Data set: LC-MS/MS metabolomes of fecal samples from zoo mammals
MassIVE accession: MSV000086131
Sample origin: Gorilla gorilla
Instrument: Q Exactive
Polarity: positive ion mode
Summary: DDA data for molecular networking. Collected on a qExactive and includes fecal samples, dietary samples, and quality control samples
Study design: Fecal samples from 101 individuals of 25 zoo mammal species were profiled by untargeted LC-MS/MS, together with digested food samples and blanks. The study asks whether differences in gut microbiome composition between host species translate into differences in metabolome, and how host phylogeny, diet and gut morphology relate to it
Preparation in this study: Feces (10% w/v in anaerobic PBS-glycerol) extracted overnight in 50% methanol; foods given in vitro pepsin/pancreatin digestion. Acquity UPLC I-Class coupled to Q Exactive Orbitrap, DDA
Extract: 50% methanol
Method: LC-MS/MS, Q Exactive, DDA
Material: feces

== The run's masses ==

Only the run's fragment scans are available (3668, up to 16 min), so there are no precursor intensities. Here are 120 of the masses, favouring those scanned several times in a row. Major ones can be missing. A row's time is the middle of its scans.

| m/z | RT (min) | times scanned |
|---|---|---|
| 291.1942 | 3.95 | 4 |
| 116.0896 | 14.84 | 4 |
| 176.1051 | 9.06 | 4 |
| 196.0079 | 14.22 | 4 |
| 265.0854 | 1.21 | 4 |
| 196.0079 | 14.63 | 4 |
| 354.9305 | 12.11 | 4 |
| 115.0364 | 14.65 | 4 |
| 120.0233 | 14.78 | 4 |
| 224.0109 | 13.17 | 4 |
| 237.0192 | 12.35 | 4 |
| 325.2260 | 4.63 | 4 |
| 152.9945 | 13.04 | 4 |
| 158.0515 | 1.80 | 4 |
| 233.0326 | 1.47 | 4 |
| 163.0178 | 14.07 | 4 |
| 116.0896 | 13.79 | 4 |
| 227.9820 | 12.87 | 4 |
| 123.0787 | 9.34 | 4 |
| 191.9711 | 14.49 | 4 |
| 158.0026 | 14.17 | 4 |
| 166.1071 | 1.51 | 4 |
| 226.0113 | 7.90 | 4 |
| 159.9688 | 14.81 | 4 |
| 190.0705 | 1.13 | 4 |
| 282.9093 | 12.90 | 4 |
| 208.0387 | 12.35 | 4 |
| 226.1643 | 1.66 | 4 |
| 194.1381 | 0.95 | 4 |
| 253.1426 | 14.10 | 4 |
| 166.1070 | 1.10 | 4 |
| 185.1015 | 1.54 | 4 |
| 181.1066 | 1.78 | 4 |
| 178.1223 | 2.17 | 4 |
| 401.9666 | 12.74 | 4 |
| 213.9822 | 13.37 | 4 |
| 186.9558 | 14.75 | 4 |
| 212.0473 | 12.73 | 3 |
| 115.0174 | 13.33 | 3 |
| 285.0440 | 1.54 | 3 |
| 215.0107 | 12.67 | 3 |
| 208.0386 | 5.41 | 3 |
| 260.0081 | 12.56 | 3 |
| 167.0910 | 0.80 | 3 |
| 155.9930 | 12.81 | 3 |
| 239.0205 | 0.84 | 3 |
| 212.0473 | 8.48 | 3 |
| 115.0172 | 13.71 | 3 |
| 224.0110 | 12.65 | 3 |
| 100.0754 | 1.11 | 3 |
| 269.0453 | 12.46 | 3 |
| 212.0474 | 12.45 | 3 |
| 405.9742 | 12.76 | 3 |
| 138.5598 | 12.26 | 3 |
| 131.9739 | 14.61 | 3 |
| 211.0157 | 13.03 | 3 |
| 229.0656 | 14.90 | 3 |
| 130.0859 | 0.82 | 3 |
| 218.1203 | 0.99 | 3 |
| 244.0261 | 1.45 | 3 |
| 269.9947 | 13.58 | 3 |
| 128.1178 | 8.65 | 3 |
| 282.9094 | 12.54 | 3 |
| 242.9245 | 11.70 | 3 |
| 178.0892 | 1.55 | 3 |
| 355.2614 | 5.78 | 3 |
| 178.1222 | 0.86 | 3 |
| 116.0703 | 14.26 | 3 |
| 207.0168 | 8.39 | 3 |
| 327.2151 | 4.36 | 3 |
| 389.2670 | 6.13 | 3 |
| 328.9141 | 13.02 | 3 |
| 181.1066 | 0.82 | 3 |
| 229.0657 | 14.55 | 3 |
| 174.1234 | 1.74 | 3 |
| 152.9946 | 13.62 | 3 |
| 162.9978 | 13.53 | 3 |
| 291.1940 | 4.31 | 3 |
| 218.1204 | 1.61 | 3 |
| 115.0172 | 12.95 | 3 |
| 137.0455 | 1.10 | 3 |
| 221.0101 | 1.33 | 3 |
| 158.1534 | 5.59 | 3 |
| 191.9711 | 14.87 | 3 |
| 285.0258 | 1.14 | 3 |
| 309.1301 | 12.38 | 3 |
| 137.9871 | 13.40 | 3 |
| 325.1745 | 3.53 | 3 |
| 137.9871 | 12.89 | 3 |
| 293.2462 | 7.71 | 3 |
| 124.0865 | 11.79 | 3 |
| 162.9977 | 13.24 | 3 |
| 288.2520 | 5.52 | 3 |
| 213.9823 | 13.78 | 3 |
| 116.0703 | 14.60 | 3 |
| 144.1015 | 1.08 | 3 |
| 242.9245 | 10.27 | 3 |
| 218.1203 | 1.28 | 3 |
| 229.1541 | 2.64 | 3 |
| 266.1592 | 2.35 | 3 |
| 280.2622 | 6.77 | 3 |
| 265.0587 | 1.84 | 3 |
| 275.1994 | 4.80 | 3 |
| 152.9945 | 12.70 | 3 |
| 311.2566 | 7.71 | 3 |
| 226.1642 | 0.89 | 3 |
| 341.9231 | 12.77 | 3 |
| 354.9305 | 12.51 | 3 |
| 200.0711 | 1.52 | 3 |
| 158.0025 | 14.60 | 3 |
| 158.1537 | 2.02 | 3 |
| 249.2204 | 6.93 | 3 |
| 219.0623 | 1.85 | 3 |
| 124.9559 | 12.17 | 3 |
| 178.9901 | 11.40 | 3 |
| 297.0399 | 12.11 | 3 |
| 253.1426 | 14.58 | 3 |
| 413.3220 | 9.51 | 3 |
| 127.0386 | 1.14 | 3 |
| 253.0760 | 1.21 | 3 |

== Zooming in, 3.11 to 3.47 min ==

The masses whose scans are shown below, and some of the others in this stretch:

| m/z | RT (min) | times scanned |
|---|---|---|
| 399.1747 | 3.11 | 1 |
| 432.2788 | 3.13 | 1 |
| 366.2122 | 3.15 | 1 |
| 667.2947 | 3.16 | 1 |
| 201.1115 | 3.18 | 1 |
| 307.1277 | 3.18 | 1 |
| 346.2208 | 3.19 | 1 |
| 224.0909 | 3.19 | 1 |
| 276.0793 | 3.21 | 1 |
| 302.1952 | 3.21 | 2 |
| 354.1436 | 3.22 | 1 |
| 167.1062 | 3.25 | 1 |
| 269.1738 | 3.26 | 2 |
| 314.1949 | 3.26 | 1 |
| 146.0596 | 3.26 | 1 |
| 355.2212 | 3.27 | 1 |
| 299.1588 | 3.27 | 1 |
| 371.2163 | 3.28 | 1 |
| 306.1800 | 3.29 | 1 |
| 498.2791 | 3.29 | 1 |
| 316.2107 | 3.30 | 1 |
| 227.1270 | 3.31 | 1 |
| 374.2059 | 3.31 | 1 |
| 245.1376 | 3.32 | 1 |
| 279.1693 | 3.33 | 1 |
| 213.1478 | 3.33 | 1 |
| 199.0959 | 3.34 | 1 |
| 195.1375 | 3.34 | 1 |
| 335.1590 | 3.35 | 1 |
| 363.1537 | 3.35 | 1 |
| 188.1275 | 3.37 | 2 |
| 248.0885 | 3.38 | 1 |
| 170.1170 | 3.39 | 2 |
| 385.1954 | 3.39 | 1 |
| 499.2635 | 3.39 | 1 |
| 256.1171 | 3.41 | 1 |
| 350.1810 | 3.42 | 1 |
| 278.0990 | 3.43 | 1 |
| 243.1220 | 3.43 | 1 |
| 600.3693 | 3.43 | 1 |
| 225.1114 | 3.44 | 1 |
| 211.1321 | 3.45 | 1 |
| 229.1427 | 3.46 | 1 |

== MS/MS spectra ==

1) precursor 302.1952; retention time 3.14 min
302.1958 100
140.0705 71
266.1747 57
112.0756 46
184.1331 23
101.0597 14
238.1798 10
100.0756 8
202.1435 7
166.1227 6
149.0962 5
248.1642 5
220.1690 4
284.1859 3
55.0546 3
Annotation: Likely formula C15H27NO5 ([M+H]+, ion C15H28NO5+).
Peak assignments:
- 55.0546 = C4H7+
- 100.0756 = C5H10NO+
- 101.0597 = C5H9O2+
- 112.0756 = C6H10NO+
- 140.0705 = C7H10NO2+
- 149.0962 = C10H13O+
- 166.1227 = C10H16NO+
- 184.1331 = C10H18NO2+
- 202.1435 = C10H20NO3+
- 220.1690 = C14H22NO+
- 238.1798 = C14H24NO2+ (loss of CH2O2 + H2O)
- 248.1642 = C15H22NO2+ (loss of 3 H2O)
- 266.1747 = C15H24NO3+ (loss of 2 H2O)
- 284.1859 = C15H26NO4+ (loss of H2O)
- 302.1958 = precursor

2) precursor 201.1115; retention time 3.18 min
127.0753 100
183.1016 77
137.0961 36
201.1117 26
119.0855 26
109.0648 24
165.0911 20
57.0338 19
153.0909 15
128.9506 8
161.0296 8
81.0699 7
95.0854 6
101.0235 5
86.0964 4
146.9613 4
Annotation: Ion formula C10H17O4+; adduct and structure open.
Peak assignments:
- 57.0338 = C3H5O+
- 81.0699 = C6H9+
- 95.0854 = C7H11+
- 101.0235 = C4H5O3+
- 109.0648 = C7H9O+ (loss of C3H8O3)
- 119.0855 = C9H11+
- 127.0753 = C7H11O2+ (loss of C3H6O2)
- 137.0961 = C9H13O+ (loss of CH2O2 + H2O)
- 153.0909 = C9H13O2+ (loss of CH4O2)
- 165.0911 = C10H13O2+ (loss of 2 H2O)
- 183.1016 = C10H15O3+ (loss of H2O)
- 201.1117 = precursor

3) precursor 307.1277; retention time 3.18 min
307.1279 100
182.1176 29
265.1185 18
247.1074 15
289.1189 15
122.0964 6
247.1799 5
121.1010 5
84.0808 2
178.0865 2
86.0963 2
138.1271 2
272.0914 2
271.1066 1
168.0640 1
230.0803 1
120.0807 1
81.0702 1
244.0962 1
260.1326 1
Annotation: Ion formula C15H19N2O5+; adduct and structure open.
Peak assignments:
- 81.0702 = C6H9+
- 84.0808 = C5H10N+
- 86.0963 = C5H12N+
- 120.0807 = C8H10N+
- 121.1010 = C9H13+
- 122.0964 = C8H12N+
- 138.1271 = C9H16N+
- 178.0865 = C10H12NO2+
- 182.1176 = C10H16NO2+
- 230.0803 = C13H12NO3+ (loss of C2H7NO2)
- 244.0962 = C14H14NO3+ (loss of CH5NO2)
- 247.1074 = C13H15N2O3+ (loss of C2H4O2)
- 265.1185 = C13H17N2O4+ (loss of C2H2O)
- 272.0914 = C15H14NO4+ (loss of H2O + NH3)
- 289.1189 = C15H17N2O4+ (loss of H2O)
- 307.1279 = precursor

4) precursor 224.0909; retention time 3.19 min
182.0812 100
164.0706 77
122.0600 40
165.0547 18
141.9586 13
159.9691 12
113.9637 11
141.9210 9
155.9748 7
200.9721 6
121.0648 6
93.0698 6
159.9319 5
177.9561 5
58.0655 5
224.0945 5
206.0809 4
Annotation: Likely formula C11H13NO4 ([M+H]+, ion C11H14NO4+).
Peak assignments:
- 58.0655 = C3H8N+
- 93.0698 = C7H9+
- 121.0648 = C8H9O+
- 122.0600 = C7H8NO+
- 164.0706 = C9H10NO2+ (loss of C2H4O2)
- 165.0547 = C9H9O3+ (loss of C2H5NO)
- 182.0812 = C9H12NO3+ (loss of C2H2O)
- 206.0809 = C11H12NO3+ (loss of H2O)

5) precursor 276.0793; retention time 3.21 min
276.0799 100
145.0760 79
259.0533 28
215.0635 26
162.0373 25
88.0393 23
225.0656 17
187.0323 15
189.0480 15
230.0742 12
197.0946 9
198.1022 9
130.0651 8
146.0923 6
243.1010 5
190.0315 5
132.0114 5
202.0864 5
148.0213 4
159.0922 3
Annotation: Likely formula C13H13N3O2S ([M+H]+, ion C13H14N3O2S+). Class: Carboxylic acids and derivatives.
Peak assignments:
- 88.0393 = C3H6NO2+
- 130.0651 = C9H8N+
- 132.0114 = C4H6NO2S+
- 145.0760 = C9H9N2+
- 148.0213 = C8H6NS+
- 159.0922 = C10H11N2+
- 162.0373 = C9H8NS+
- 187.0323 = C10H7N2S+ (loss of C3H7NO2)
- 189.0480 = C10H9N2S+ (loss of C3H5NO2)
- 190.0315 = C10H8NOS+ (loss of C3H6N2O)
- 197.0946 = C12H11N3+•
- 198.1022 = C12H12N3+ (loss of CH2O2S)
- 202.0864 = C12H12NO2+ (loss of CH2N2S)
- 215.0635 = C12H11N2S+ (loss of CH3NO2)
- 225.0656 = C13H9N2O2+
- 230.0742 = C12H12N3S+ (loss of CH2O2)
- 259.0533 = C13H11N2O2S+ (loss of NH3)
- 276.0799 = precursor

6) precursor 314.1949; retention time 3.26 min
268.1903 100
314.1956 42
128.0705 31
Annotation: Likely formula C16H27NO5 ([M+H]+, ion C16H28NO5+).
Peak assignments:
- 128.0705 = C6H10NO2+
- 268.1903 = C15H26NO3+ (loss of CH2O2)
- 314.1956 = precursor

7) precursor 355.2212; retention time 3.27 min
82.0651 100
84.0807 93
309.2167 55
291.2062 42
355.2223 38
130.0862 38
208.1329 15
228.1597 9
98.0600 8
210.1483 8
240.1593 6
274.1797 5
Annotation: Best ion formula, uncertain: C18H31N2O5+. This ion alone may not settle the call.
Peak assignments:
- 82.0651 = C5H8N+
- 84.0807 = C5H10N+
- 98.0600 = C5H8NO+
- 130.0862 = C6H12NO2+
- 208.1329 = C12H18NO2+
- 210.1483 = C12H20NO2+
- 228.1597 = C12H22NO3+
- 240.1593 = C13H22NO3+
- 274.1797 = C17H24NO2+
- 291.2062 = C17H27N2O2+ (loss of CH2O2 + H2O)
- 309.2167 = C17H29N2O3+ (loss of CH2O2)
- 355.2223 = precursor

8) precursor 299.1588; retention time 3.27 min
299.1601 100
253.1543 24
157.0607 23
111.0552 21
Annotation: Best ion formula, uncertain: C14H23N2O5+.
Peak assignments:
- 111.0552 = C5H7N2O+
- 157.0607 = C6H9N2O3+
- 253.1543 = C13H21N2O3+ (loss of CH2O2)
- 299.1601 = precursor

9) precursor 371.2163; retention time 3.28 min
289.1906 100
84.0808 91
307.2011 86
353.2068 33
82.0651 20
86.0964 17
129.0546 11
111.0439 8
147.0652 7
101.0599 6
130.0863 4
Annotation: Ion formula C18H31N2O6+; adduct and structure open.
Peak assignments:
- 82.0651 = C5H8N+
- 84.0808 = C5H10N+
- 86.0964 = C5H12N+
- 101.0599 = C5H9O2+
- 111.0439 = C6H7O2+
- 129.0546 = C6H9O3+
- 130.0863 = C6H12NO2+
- 147.0652 = C6H11O4+
- 289.1906 = C17H25N2O2+
- 307.2011 = C17H27N2O3+ (loss of CH2O2 + H2O)
- 353.2068 = C18H29N2O5+ (loss of H2O)

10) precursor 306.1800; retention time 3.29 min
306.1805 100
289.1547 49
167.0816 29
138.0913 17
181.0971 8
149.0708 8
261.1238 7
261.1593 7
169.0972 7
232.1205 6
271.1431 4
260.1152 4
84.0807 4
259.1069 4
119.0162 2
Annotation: Best ion formula, uncertain: C16H24N3O3+.
Peak assignments:
- 84.0807 = C5H10N+
- 138.0913 = C8H12NO+
- 149.0708 = C8H9N2O+
- 167.0816 = C8H11N2O2+
- 169.0972 = C8H13N2O2+
- 181.0971 = C9H13N2O2+
- 232.1205 = C13H16N2O2+•
- 261.1238 = C14H17N2O3+ (loss of C2H7N)
- 261.1593 = C15H21N2O2+ (loss of CH3NO)
- 271.1431 = C16H19N2O2+ (loss of H2O + NH3)
- 289.1547 = C16H21N2O3+ (loss of NH3)
- 306.1805 = precursor

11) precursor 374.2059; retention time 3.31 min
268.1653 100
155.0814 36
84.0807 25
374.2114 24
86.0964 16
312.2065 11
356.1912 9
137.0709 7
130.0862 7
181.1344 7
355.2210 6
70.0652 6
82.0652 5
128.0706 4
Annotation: Best ion formula, uncertain: C20H28N3O4+. This ion alone may not settle the call.
Peak assignments:
- 70.0652 = C4H8N+
- 82.0652 = C5H8N+
- 84.0807 = C5H10N+
- 86.0964 = C5H12N+
- 128.0706 = C6H10NO2+
- 130.0862 = C6H12NO2+
- 137.0709 = C7H9N2O+
- 155.0814 = C7H11N2O2+
- 181.1344 = C10H17N2O+
- 268.1653 = C13H22N3O3+
- 312.2065 = C19H26N3O+ (loss of CH2O3)
- 374.2114 = precursor

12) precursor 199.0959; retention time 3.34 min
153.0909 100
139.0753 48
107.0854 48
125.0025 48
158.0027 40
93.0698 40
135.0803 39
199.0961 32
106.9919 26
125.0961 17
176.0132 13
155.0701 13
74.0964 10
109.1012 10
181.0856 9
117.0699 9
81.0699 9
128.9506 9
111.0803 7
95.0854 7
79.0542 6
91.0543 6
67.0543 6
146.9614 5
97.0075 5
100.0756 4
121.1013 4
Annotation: Likely formula C10H14O4 ([M+H]+, ion C10H15O4+).
Peak assignments:
- 67.0543 = C5H7+
- 79.0542 = C6H7+
- 81.0699 = C6H9+
- 91.0543 = C7H7+
- 93.0698 = C7H9+
- 95.0854 = C7H11+
- 107.0854 = C8H11+ (loss of C2H4O4)
- 109.1012 = C8H13+ (loss of C2H2O4)
- 111.0803 = C7H11O+ (loss of C3H4O3)
- 117.0699 = C9H9+
- 121.1013 = C9H13+ (loss of CH2O4)
- 125.0961 = C8H13O+ (loss of C2H2O3)
- 135.0803 = C9H11O+ (loss of CH2O2 + H2O)
- 139.0753 = C8H11O2+ (loss of C2H4O2)
- 153.0909 = C9H13O2+ (loss of CH2O2)
- 155.0701 = C8H11O3+ (loss of C2H4O)
- 181.0856 = C10H13O3+ (loss of H2O)
- 199.0961 = precursor

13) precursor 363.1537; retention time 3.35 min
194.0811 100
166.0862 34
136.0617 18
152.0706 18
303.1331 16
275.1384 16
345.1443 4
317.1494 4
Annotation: Best ion formula, uncertain: C18H23N2O6+.
Peak assignments:
- 152.0706 = C8H10NO2+
- 166.0862 = C9H12NO2+
- 194.0811 = C10H12NO3+
- 275.1384 = C15H19N2O3+ (loss of C3H4O3)
- 303.1331 = C16H19N2O4+ (loss of C2H4O2)
- 317.1494 = C17H21N2O4+ (loss of CH2O2)
- 345.1443 = C18H21N2O5+ (loss of H2O)

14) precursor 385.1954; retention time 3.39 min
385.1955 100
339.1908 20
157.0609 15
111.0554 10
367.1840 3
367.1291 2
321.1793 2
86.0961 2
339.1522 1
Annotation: Ion formula C18H29N2O7+; adduct and structure open.
Peak assignments:
- 86.0961 = C5H12N+
- 111.0554 = C5H7N2O+
- 157.0609 = C6H9N2O3+
- 339.1908 = C17H27N2O5+ (loss of CH2O2)
- 385.1955 = precursor

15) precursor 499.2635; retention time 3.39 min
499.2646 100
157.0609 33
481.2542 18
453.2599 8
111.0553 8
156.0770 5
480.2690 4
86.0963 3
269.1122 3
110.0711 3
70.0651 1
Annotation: Ranked ion formulas (unconfirmed): C25H35N6O5+, score 0.10. Neutral losses: H2O to 481.2542, CH2O2 to 453.2599. Small ions: 157.0609 C6H9N2O3+, 156.0770 C6H10N3O2+, 111.0553 C5H7N2O+, 110.0711 C5H8N3+, 86.0963 C5H12N+.

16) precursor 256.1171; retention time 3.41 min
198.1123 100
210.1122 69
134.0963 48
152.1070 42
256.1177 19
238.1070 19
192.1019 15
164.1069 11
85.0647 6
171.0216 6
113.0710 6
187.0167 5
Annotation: Likely formula C12H17NO5 ([M+H]+, ion C12H18NO5+).
Peak assignments:
- 85.0647 = C5H9O+
- 134.0963 = C9H12N+
- 152.1070 = C9H14NO+
- 164.1069 = C10H14NO+ (loss of C2H4O4)
- 192.1019 = C11H14NO2+ (loss of CH2O2 + H2O)
- 198.1123 = C10H16NO3+ (loss of C2H2O2)
- 210.1122 = C11H16NO3+ (loss of CH2O2)
- 238.1070 = C12H16NO4+ (loss of H2O)
- 256.1177 = precursor

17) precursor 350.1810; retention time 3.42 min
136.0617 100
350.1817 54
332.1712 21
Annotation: Likely formula C16H23N5O4 ([M+H]+, ion C16H24N5O4+).
Peak assignments:
- 136.0617 = C5H6N5+
- 332.1712 = C16H22N5O3+ (loss of H2O)
- 350.1817 = precursor

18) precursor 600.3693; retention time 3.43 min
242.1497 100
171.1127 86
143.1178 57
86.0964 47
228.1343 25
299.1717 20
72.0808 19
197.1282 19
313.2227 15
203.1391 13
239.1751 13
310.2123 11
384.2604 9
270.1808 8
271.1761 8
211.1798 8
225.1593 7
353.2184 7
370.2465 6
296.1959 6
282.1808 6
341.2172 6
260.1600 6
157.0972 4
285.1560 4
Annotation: Likely formula C27H49N7O8 ([M+H]+, ion C27H50N7O8+).
Peak assignments:
- 72.0808 = C4H10N+
- 86.0964 = C5H12N+
- 143.1178 = C7H15N2O+
- 157.0972 = C7H13N2O2+
- 171.1127 = C8H15N2O2+
- 197.1282 = C10H17N2O2+
- 203.1391 = C9H19N2O3+
- 211.1798 = C12H23N2O+
- 225.1593 = C12H21N2O2+
- 228.1343 = C10H18N3O3+
- 239.1751 = C13H23N2O2+
- 242.1497 = C11H20N3O3+
- 260.1600 = C11H22N3O4+
- 270.1808 = C13H24N3O3+
- 271.1761 = C12H23N4O3+
- 282.1808 = C14H24N3O3+
- 285.1560 = C12H21N4O4+
- 296.1959 = C15H26N3O3+
- 299.1717 = C13H23N4O4+
- 310.2123 = C16H28N3O3+
- 313.2227 = C15H29N4O3+
- 353.2184 = C17H29N4O4+
- 384.2604 = C18H34N5O4+

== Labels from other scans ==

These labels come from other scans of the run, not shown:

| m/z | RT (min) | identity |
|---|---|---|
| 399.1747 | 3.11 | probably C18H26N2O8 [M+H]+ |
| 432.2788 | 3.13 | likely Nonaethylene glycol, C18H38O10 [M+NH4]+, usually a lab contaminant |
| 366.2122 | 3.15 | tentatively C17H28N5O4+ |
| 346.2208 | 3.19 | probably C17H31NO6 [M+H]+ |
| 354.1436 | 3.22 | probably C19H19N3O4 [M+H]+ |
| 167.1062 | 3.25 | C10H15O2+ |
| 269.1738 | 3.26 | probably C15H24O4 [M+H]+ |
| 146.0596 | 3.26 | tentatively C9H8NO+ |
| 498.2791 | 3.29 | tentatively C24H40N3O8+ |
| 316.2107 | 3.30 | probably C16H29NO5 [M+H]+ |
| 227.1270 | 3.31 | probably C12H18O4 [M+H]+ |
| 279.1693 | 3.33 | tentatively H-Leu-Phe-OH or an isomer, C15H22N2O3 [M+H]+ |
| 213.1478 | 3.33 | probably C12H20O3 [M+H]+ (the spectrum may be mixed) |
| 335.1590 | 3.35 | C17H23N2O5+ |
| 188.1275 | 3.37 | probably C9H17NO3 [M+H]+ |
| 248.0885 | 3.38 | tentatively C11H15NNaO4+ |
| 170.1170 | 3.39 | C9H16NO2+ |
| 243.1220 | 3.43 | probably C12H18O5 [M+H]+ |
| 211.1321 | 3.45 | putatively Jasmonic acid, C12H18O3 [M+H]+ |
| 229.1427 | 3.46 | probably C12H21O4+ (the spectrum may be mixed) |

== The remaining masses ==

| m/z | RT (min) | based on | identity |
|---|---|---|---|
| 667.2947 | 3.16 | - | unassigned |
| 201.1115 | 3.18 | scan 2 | C10H17O4+ |
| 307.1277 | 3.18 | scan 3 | C15H19N2O5+ |
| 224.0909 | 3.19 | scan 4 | probably C11H13NO4 [M+H]+ |
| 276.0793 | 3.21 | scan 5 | probably C13H13N3O2S [M+H]+ |
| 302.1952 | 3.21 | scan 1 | probably C15H27NO5 [M+H]+ |
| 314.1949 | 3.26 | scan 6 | probably C16H27NO5 [M+H]+ |
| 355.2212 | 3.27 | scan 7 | tentatively C18H31N2O5+ |
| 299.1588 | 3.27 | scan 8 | tentatively C14H23N2O5+ |
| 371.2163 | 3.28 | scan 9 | C18H31N2O6+ |
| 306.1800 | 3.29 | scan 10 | tentatively C16H24N3O3+ |
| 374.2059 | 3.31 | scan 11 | tentatively C20H28N3O4+ |
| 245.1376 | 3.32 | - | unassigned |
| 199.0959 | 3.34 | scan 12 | probably C10H14O4 [M+H]+ |
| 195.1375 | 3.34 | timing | probably [M+H-H2O]+ of the molecule that gives 213.1478 (C12H20O3) |
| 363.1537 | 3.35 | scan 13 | tentatively C18H23N2O6+ |
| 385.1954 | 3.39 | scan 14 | C18H29N2O7+ |
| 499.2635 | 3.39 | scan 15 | unassigned |
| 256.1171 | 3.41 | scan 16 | probably C12H17NO5 [M+H]+ |
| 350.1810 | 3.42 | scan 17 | probably C16H23N5O4 [M+H]+ |
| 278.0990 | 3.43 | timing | probably [M+Na]+ of the molecule that gives 256.1171 (C12H17NO5) |
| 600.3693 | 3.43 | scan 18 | probably C27H49N7O8 [M+H]+ |
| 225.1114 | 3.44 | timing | probably [M+H-H2O]+ of the molecule that gives 243.1220 (C12H18O5) |

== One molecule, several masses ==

- At 3.33 min, 2 masses probably come from one molecule, C12H20O3: 213.1478 [M+H]+ and 195.1375 [M+H-H2O]+.
- At 3.41 min, 2 masses probably come from one molecule, C12H17NO5: 256.1171 [M+H]+ and 278.0990 [M+Na]+.
- At 3.43 min, 2 masses probably come from one molecule, C12H18O5: 243.1220 [M+H]+ and 225.1114 [M+H-H2O]+.